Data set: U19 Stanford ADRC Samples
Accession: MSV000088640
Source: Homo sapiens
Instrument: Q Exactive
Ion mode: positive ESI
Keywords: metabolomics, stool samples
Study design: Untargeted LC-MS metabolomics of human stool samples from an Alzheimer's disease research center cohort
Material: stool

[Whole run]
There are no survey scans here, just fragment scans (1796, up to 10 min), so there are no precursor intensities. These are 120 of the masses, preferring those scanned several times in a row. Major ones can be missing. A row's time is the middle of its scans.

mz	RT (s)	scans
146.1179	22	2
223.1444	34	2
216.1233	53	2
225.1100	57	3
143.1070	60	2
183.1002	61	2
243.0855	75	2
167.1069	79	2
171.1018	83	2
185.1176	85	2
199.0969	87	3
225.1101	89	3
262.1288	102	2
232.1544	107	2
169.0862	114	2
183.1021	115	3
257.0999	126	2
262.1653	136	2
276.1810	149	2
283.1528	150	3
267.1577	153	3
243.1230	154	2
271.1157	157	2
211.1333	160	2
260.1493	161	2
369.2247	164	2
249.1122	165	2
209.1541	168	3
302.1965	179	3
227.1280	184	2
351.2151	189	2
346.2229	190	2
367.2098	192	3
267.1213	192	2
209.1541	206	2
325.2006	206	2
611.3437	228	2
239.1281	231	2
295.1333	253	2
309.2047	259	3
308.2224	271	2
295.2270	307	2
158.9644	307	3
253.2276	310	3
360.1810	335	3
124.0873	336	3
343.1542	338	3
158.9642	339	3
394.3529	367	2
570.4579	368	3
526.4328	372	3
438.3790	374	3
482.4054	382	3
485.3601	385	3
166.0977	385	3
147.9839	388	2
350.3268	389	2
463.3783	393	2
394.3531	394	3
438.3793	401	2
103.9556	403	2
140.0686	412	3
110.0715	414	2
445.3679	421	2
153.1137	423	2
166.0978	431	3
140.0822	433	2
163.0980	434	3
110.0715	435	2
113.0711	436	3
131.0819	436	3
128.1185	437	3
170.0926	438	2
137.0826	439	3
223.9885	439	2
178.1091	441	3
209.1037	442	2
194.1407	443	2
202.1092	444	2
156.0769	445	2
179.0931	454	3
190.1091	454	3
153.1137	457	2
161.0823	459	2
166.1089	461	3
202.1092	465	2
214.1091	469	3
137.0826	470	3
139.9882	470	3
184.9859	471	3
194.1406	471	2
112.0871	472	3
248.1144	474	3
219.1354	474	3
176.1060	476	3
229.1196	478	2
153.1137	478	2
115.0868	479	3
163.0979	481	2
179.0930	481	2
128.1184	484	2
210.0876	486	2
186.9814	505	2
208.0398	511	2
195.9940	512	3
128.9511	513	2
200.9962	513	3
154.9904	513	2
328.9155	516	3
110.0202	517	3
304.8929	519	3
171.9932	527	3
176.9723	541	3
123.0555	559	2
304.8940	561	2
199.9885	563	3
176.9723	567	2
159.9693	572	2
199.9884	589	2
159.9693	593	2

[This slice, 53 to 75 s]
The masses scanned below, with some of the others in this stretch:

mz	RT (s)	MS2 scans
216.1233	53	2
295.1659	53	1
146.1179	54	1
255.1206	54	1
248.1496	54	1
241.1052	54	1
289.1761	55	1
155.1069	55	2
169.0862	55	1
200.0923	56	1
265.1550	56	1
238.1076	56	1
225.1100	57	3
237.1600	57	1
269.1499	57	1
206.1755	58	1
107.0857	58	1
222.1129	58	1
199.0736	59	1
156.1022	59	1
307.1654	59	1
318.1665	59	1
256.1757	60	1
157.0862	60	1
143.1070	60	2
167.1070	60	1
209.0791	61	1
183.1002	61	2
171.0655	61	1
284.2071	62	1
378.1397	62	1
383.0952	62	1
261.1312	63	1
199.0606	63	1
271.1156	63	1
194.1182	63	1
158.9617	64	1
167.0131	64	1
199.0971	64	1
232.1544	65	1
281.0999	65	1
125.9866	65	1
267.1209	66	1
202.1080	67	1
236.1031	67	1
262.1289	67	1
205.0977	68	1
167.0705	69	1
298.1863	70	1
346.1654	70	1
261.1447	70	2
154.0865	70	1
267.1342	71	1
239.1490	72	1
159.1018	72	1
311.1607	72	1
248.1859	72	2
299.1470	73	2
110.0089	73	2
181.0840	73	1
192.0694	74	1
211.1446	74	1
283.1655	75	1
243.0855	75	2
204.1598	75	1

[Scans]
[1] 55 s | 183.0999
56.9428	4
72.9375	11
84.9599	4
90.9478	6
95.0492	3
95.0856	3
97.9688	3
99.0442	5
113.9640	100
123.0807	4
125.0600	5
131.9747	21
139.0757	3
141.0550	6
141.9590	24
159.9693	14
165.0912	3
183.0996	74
Likely inorganic or metal-containing ion. This scan alone may not settle the call. Confidence 0.78.

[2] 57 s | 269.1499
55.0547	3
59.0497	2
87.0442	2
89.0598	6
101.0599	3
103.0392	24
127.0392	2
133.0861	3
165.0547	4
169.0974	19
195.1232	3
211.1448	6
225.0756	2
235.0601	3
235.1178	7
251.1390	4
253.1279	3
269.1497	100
Ion formula probably C13H21N2O4+. Confidence 0.65.
Peaks:
  55.0547 = C4H7+
  59.0497 = C3H7O+
  87.0442 = C4H7O2+
  89.0598 = C4H9O2+
  101.0599 = C5H9O2+
  103.0392 = C4H7O3+
  127.0392 = C6H7O3+
  133.0861 = C6H13O3+
  165.0547 = C9H9O3+
  169.0974 = C8H13N2O2+
  211.1448 = C11H19N2O2+
  251.1390 = C13H19N2O3+
  269.1497 = C13H21N2O4+ precursor

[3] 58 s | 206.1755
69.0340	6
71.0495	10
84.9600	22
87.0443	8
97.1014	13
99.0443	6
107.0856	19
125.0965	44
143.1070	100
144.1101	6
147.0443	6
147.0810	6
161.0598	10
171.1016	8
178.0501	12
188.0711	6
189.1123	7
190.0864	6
C10H24NO3+; most likely C10H20O3 as [M+NH4]+. No structure assigned. Confidence 0.86.
Peaks:
  69.0340 = C4H5O+
  71.0495 = C4H7O+
  87.0443 = C4H7O2+
  97.1014 = C7H13+
  99.0443 = C5H7O2+
  107.0856 = C8H11+
  125.0965 = C8H13O+
  143.1070 = C8H15O2+

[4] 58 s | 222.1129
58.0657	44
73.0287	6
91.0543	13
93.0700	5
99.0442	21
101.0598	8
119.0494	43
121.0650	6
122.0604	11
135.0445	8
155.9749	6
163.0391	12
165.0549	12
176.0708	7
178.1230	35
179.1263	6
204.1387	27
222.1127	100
Composition C12H16NO3+; not identified further. Confidence 0.99.
Peaks:
  58.0657 = C3H8N+
  73.0287 = C3H5O2+
  91.0543 = C7H7+
  93.0700 = C7H9+
  99.0442 = C5H7O2+
  101.0598 = C5H9O2+
  119.0494 = C8H7O+
  121.0650 = C8H9O+
  122.0604 = C7H8NO+
  135.0445 = C8H7O2+
  163.0391 = C9H7O3+
  165.0549 = C9H9O3+
  176.0708 = C10H10NO2+
  178.1230 = C11H16NO+
  222.1127 = C12H16NO3+ precursor

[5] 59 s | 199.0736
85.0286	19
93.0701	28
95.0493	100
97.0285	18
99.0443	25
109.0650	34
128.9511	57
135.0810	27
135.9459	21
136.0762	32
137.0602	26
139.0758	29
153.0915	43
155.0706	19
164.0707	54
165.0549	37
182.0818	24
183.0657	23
Low-mass fragments fit 155.0706 C8H11O3+, 136.0762 C8H10NO+, 135.0810 C9H11O+, 109.0650 C7H9O+, 99.0443 C5H7O2+, 97.0285 C5H5O2+, 95.0493 C6H7O+, 93.0701 C7H9+, 85.0286 C4H5O2+.

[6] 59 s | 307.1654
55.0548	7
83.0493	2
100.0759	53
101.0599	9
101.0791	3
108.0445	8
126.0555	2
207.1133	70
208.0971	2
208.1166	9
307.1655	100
C16H23N2O4+; most likely C16H22N2O4 as [M+H]+. No structure assigned. This scan alone may not settle the call. Confidence 0.74.
Peaks:
  55.0548 = C4H7+
  100.0759 = C5H10NO+
  101.0599 = C5H9O2+
  108.0445 = C6H6NO+
  207.1133 = C11H15N2O2+
  307.1655 = C16H23N2O4+ precursor

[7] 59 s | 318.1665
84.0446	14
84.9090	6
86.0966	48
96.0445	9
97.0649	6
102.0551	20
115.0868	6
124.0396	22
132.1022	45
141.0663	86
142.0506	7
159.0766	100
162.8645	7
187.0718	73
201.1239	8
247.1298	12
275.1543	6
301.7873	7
Tentatively Gly-Glu-Leu, CC(C)CC(NC(=O)C(CCC(=O)O)NC(=O)CN)C(=O)O or a related isomer (C13H23N3O6, [M+H]+). Confidence 0.51. Likely class: Carboxylic acids and derivatives.
Structure candidates for C13H23N3O6 [M+H]+, most likely first:
  Gly-Glu-Leu, CC(C)CC(NC(=O)C(CCC(=O)O)NC(=O)CN)C(=O)O (33%)
  Gly-Glu-Ile, CCC(C)C(NC(=O)C(CCC(=O)O)NC(=O)CN)C(=O)O (9%)
  none of these (58%)
Peaks:
  84.0446 = C4H6NO+
  86.0966 = C5H12N+
  96.0445 = C5H6NO+
  97.0649 = C6H9O+
  102.0551 = C4H8NO2+
  115.0868 = C5H11N2O+
  124.0396 = C6H6NO2+
  132.1022 = C6H14NO2+
  141.0663 = C6H9N2O2+
  142.0506 = C6H8NO3+
  159.0766 = C6H11N2O3+
  187.0718 = C7H11N2O4+
  201.1239 = C9H17N2O3+
  247.1298 = C10H19N2O5+

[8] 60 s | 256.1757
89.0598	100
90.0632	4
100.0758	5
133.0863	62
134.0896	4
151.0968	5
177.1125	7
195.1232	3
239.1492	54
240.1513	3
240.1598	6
Best structure, with high confidence: pentaethylene glycol, OCCOCCOCCOCCOCCO (C10H22O6, [M+NH4]+). Confidence 0.91. Likely class: Organooxygen compounds.
Structure candidates for C10H22O6 [M+NH4]+, most likely first:
  pentaethylene glycol, OCCOCCOCCOCCOCCO (91%)
  none of these (9%)
Peaks:
  89.0598 = C4H9O2+
  133.0863 = C6H13O3+
  151.0968 = C6H15O4+
  177.1125 = C8H17O4+
  239.1492 = C10H23O6+

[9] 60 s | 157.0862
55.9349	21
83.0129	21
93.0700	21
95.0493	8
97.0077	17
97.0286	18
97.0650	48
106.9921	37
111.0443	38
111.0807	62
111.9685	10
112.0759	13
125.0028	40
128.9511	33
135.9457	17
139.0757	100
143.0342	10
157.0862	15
C8H13O3+; most likely C8H12O3 as [M+H]+. No structure assigned. Confidence 0.84.
Peaks:
  83.0129 = C4H3O2+
  93.0700 = C7H9+
  95.0493 = C6H7O+
  97.0286 = C5H5O2+
  97.0650 = C6H9O+
  111.0443 = C6H7O2+
  111.0807 = C7H11O+
  139.0757 = C8H11O2+
  157.0862 = C8H13O3+ precursor

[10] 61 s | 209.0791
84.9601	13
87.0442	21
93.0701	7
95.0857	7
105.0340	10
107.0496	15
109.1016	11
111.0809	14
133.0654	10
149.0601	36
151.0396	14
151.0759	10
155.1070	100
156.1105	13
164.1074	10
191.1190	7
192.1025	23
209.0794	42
Composition C9H14NaO4+; not identified further. This ion alone may not settle the call.

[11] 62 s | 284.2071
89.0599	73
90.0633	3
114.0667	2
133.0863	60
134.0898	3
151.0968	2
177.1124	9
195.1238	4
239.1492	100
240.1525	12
Tentatively 3,6,9,12,15-Pentaoxaheptadecan-1-ol, CCOCCOCCOCCOCCOCCO (C12H26O6, [M+NH4]+). Confidence 0.55.
Structure candidates for C12H26O6 [M+NH4]+, most likely first:
  3,6,9,12,15-Pentaoxaheptadecan-1-ol, CCOCCOCCOCCOCCOCCO (55%)
  none of these (45%)
Peaks:
  89.0599 = C4H9O2+
  133.0863 = C6H13O3+
  239.1492 = C10H23O6+

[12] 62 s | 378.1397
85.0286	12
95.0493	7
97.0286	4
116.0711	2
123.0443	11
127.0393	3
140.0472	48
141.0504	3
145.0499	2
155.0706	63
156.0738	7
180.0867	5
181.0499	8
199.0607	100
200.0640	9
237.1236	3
[M+NH4]+ of C15H20O10: Glucosyringic acid, COc1cc(C(=O)O)cc(OC)c1OC1OC(CO)C(O)C(O)C1O, or an isomer much like it. Confidence 0.94. Likely class: Tannins.
Structure candidates for C15H20O10 [M+NH4]+, most likely first:
  Glucosyringic acid, COc1cc(C(=O)O)cc(OC)c1OC1OC(CO)C(O)C(O)C1O (40%)
  Benzoic acid + 1O, 2MeO, O-Hex, COc1cc(C(=O)OC2OC(CO)C(O)C(O)C2O)cc(OC)c1O (12%)
  none of these (48%)
Peaks:
  85.0286 = C4H5O2+
  95.0493 = C6H7O+
  97.0286 = C5H5O2+
  123.0443 = C7H7O2+
  140.0472 = C7H8O3+•
  155.0706 = C8H11O3+
  180.0867 = C6H14NO5+
  181.0499 = C9H9O4+
  199.0607 = C9H11O5+

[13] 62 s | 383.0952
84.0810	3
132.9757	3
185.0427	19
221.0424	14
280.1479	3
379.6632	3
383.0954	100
Elutes with scan 12, and the two masses fit one molecule, C15H20O10, as [M+NH4]+ there and [M+Na]+ here. Going by this scan only: Precursor loses C6H10O5 to 221.0424. Low-mass fragments fit 84.0810 C5H10N+.

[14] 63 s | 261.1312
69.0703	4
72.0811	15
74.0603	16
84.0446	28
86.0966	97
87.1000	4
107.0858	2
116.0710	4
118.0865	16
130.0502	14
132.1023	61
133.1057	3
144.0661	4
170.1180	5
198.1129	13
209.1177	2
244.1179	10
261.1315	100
Elutes with scan 8, and together they fit one molecule, C10H22O6, as [M+NH4]+ there and [M+Na]+ here. Going by this scan only: Low-mass fragments fit 170.1180 C9H16NO2+, 132.1023 C6H14NO2+, 118.0865 C5H12NO2+, 86.0966 C5H12N+, 84.0446 C4H6NO+, 74.0603 C3H8NO+, 72.0811 C4H10N+.

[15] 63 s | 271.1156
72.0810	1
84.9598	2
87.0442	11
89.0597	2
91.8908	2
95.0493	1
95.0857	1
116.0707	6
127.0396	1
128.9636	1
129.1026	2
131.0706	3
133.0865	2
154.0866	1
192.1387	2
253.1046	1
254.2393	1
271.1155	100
Precursor loses H2O to 253.1046. Candidate ion formulas, none certain: C9H15N6O4+ 0.62. The first would be C9H14N6O4 as [M+H]+. Assuming C9H15N6O4+: assigned ions: 253.1046 C9H13N6O3+, 129.1026 C6H13N2O+, 116.0707 C5H10NO2+, 89.0597 C4H9O2+, 87.0442 C4H7O2+, 72.0810 C4H10N+.

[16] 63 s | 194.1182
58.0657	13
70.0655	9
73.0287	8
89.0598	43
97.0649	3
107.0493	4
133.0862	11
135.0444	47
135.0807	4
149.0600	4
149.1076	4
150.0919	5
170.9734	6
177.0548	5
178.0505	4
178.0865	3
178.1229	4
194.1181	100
Composition C11H16NO2+; not identified further. Confidence 0.93.
Structure candidates for C11H16NO2 [M]+, most likely first:
  (4-carboxyphenyl)methyl-trimethylazanium, C[N+](C)(C)Cc1ccc(C(=O)O)cc1 (10%)
  none of these (90%)
Peaks:
  58.0657 = C3H8N+
  70.0655 = C4H8N+
  73.0287 = C3H5O2+
  97.0649 = C6H9O+
  107.0493 = C7H7O+
  135.0444 = C8H7O2+
  135.0807 = C9H11O+
  149.0600 = C9H9O2+
  150.0919 = C9H12NO+
  178.0865 = C10H12NO2+
  194.1181 = C11H16NO2+ precursor

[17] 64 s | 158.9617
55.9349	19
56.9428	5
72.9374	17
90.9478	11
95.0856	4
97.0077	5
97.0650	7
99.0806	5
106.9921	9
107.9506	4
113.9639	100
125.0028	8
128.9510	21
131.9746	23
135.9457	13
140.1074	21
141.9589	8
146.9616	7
Likely salt cluster ion. Confidence 0.80.

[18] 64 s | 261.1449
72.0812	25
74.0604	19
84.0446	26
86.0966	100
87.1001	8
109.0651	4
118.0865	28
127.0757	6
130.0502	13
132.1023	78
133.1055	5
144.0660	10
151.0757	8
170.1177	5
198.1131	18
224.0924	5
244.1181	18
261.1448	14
C11H20N2O5, [M+H]+: gamma-Glutamylleucine or an isomer (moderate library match). CC(C)CC(NC(=O)CCC(N)C(=O)O)C(=O)O.
Peaks:
  84.0446 = C4H6NO+
  86.0966 = C5H12N+
  130.0502 = C5H8NO3+
  132.1023 = C6H14NO2+
  170.1177 = C9H16NO2+
  198.1131 = C10H16NO3+
  244.1181 = C11H18NO5+
  261.1448 = C11H21N2O5+ precursor

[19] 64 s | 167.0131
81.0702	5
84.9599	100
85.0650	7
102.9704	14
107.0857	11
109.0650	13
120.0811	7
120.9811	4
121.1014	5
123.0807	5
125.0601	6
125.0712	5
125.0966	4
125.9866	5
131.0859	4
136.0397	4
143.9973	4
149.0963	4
Probably not a sample metabolite as such: calcium adduct ion, CaC5H7N2O2+. Confidence 0.54.

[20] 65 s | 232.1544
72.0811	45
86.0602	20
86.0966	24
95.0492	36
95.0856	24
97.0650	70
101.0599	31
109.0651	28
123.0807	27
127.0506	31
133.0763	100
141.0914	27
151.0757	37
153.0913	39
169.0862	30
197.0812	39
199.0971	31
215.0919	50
Composition C11H22NO4+; not identified further. Confidence 1.00.
Peaks:
  95.0492 = C6H7O+
  95.0856 = C7H11+
  97.0650 = C6H9O+
  101.0599 = C5H9O2+
  109.0651 = C7H9O+
  123.0807 = C8H11O+
  141.0914 = C8H13O2+
  151.0757 = C9H11O2+
  153.0913 = C9H13O2+
  169.0862 = C9H13O3+

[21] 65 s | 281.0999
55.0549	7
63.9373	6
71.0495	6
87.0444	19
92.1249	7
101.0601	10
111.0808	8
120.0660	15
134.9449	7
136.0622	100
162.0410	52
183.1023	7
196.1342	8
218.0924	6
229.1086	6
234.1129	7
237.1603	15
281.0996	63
Tentatively 3-hydroxy-2-(7H-purin-6-ylcarbamoylamino)butanoic acid, CC(O)C(NC(=O)Nc1ncnc2nc[nH]c12)C(=O)O (C10H12N6O4, [M+H]+). Confidence 0.60.
Structure candidates for C10H12N6O4 [M+H]+, most likely first:
  3-hydroxy-2-(7H-purin-6-ylcarbamoylamino)butanoic acid, CC(O)C(NC(=O)Nc1ncnc2nc[nH]c12)C(=O)O (60%)
  none of these (40%)
Peaks:
  55.0549 = C4H7+
  71.0495 = C4H7O+
  87.0444 = C4H7O2+
  101.0601 = C5H9O2+
  120.0660 = C4H10NO3+
  136.0622 = C5H6N5+
  162.0410 = C6H4N5O+
  281.0996 = C10H13N6O4+ precursor

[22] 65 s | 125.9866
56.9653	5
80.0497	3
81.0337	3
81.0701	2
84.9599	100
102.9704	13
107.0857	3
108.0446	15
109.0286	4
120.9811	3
Probably not a sample metabolite as such: calcium adduct ion, CaC3H4NO2+. Confidence 0.65.

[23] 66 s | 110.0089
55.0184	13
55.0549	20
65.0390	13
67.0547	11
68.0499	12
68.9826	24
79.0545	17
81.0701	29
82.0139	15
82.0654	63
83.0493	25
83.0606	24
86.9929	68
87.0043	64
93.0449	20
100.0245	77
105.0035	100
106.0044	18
Probably not a sample metabolite as such: magnesium adduct ion, MgC3H4NO2+. Confidence 0.96.

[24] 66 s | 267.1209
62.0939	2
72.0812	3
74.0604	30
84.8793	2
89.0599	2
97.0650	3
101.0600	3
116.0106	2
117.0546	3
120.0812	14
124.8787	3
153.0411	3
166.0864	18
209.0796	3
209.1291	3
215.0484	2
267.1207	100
Low-mass fragments fit 120.0812 C8H10N+, 117.0546 C5H9O3+, 101.0600 C5H9O2+, 97.0650 C6H9O+, 89.0599 C4H9O2+, 74.0604 C3H8NO+, 72.0812 C4H10N+.

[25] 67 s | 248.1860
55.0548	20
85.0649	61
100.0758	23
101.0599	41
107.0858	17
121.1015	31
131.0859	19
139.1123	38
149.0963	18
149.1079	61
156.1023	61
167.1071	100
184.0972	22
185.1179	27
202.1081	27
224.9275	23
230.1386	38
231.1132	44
Ion formula probably C12H26NO4+. This scan alone may not settle the call. Confidence 0.75.
Peaks:
  55.0548 = C4H7+
  85.0649 = C5H9O+
  100.0758 = C5H10NO+
  101.0599 = C5H9O2+
  107.0858 = C8H11+
  121.1015 = C9H13+
  131.0859 = C10H11+
  139.1123 = C9H15O+
  149.0963 = C10H13O+
  167.1071 = C10H15O2+
  185.1179 = C10H17O3+

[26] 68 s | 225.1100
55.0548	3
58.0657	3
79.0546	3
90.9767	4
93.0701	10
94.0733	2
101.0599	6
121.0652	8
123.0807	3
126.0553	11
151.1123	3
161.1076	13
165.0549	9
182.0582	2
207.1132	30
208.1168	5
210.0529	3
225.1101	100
Ion formula probably C10H18NaO4+.

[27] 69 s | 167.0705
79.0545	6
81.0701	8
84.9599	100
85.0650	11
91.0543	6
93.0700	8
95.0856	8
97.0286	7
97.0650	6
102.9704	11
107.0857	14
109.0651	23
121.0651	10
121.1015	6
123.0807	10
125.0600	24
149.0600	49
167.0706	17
C9H11O3+; most likely C9H10O3 as [M+H]+. No structure assigned. Confidence 0.85.
Structure candidates for C9H10O3 [M+H]+, most likely first:
  3-phenyllactic acid, O=C(O)C(O)Cc1ccccc1 (6%)
  3-[5-(hydroxymethyl)furan-2-yl]-2-methylprop-2-enal, CC(C=O)=Cc1ccc(CO)o1 (4%)
  none of these (90%)
Peaks:
  79.0545 = C6H7+
  81.0701 = C6H9+
  85.0650 = C5H9O+
  91.0543 = C7H7+
  93.0700 = C7H9+
  95.0856 = C7H11+
  97.0286 = C5H5O2+
  97.0650 = C6H9O+
  109.0651 = C7H9O+
  121.0651 = C8H9O+
  123.0807 = C8H11O+
  125.0600 = C7H9O2+
  149.0600 = C9H9O2+
  167.0706 = C9H11O3+ precursor

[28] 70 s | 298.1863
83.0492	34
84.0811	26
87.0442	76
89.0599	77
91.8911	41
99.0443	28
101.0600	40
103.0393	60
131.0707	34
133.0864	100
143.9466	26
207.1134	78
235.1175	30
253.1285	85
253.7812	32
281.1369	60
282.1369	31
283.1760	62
Ion formula probably C12H28NO7+. Confidence 0.77.
Structure candidates for C12H24O7 [M+NH4]+, most likely first:
  CCOC(=O)COCCOCCOCCOCCO (5%)
  COC(=O)CCOCCOCCOCCOCCO (5%)
  none of these (90%)
Peaks:
  83.0492 = C5H7O+
  84.0811 = C5H10N+
  87.0442 = C4H7O2+
  89.0599 = C4H9O2+
  99.0443 = C5H7O2+
  101.0600 = C5H9O2+
  103.0393 = C4H7O3+
  131.0707 = C6H11O3+
  133.0864 = C6H13O3+
  235.1175 = C10H19O6+
  253.1285 = C10H21O7+

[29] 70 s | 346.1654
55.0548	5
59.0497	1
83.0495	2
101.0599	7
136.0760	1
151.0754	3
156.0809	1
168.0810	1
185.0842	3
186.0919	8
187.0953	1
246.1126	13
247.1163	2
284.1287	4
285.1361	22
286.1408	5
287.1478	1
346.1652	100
Ion formula probably C19H24NO5+. This scan alone may not settle the call. Confidence 0.70.
Peaks:
  55.0548 = C4H7+
  83.0495 = C5H7O+
  101.0599 = C5H9O2+
  136.0760 = C8H10NO+
  151.0754 = C9H11O2+
  168.0810 = C12H10N+
  185.0842 = C12H11NO+•
  186.0919 = C12H12NO+
  246.1126 = C14H16NO3+
  284.1287 = C17H18NO3+
  285.1361 = C17H19NO3+•
  346.1652 = C19H24NO5+ precursor

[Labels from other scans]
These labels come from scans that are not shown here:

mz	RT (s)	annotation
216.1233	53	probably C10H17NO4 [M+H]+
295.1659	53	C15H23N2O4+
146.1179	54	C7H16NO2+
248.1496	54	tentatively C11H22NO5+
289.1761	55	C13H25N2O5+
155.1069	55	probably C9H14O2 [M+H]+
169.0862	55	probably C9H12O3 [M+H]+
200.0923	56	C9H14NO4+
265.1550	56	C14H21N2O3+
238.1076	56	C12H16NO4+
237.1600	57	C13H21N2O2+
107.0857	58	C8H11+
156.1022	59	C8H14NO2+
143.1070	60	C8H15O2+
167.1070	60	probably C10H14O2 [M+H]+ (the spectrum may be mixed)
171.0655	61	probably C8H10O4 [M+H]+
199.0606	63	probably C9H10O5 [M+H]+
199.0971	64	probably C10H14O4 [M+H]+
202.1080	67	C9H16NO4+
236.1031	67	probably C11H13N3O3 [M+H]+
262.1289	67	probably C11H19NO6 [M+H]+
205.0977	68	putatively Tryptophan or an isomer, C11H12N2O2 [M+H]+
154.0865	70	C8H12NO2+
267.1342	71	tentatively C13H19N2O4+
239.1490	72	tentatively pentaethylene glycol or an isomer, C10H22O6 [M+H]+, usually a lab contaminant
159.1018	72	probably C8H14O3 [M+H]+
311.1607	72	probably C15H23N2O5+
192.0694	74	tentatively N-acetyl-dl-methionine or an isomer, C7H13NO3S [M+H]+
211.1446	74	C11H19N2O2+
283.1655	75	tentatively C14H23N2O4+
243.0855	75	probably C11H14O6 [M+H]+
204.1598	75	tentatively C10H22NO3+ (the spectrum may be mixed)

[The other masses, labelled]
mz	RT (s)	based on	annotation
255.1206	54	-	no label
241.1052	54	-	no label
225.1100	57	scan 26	tentatively C10H18NaO4+
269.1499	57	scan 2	tentatively C13H21N2O4+
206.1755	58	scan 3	probably C10H20O3 [M+NH4]+
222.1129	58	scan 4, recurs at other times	C12H16NO3+ (perhaps background, or a peak's tail)
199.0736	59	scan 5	no label
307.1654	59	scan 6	probably C16H22N2O4 [M+H]+
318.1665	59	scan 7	tentatively Gly-Glu-Leu or an isomer, C13H23N3O6 [M+H]+
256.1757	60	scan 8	pentaethylene glycol, C10H22O6 [M+NH4]+, usually a lab contaminant
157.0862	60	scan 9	probably C8H12O3 [M+H]+
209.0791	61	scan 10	probably C9H14NaO4+
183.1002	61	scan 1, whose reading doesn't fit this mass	no label
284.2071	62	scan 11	tentatively 3,6,9,12,15-Pentaoxaheptadecan-1-ol, C12H26O6 [M+NH4]+, usually a lab contaminant
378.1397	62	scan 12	Glucosyringic acid or an isomer, C15H20O10 [M+NH4]+
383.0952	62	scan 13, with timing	probably [M+Na]+ of the molecule that gives 378.1397 (Glucosyringic acid or an isomer)
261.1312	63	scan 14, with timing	probably [M+Na]+ of the molecule that gives 256.1757 (pentaethylene glycol), usually a lab contaminant
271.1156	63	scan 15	no label
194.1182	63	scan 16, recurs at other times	C11H16NO2+ (perhaps background, or a peak's tail)
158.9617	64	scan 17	probably a salt cluster ion
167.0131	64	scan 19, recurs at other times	probably a calcium adduct ion (perhaps background, or a peak's tail)
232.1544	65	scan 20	C11H22NO4+
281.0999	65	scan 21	tentatively 3-hydroxy-2-(7H-purin-6-ylcarbamoylamino)butanoic acid, C10H12N6O4 [M+H]+
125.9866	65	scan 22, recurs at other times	probably a calcium adduct ion (perhaps background, or a peak's tail)
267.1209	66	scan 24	no label
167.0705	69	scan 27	probably C9H10O3 [M+H]+
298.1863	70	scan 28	tentatively C12H28NO7+
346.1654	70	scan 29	tentatively C19H24NO5+
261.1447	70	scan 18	tentatively gamma-Glutamylleucine or an isomer, C11H20N2O5 [M+H]+
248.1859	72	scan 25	tentatively C12H26NO4+
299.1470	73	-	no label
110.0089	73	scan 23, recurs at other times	probably a magnesium adduct ion (perhaps background, or a peak's tail)
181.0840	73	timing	probably [M+Na]+ of the molecule that gives 159.1018 (C8H14O3)

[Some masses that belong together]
- At 60 s, 2 masses probably come from one molecule, pentaethylene glycol (C10H22O6), usually a lab contaminant: 256.1757 [M+NH4]+ and 261.1312 [M+Na]+.
- At 62 s, 2 masses probably come from one molecule, Glucosyringic acid or an isomer (C15H20O10): 378.1397 [M+NH4]+ and 383.0952 [M+Na]+.
- At 72 s, 2 masses probably come from one molecule, C8H14O3: 159.1018 [M+H]+ and 181.0840 [M+Na]+.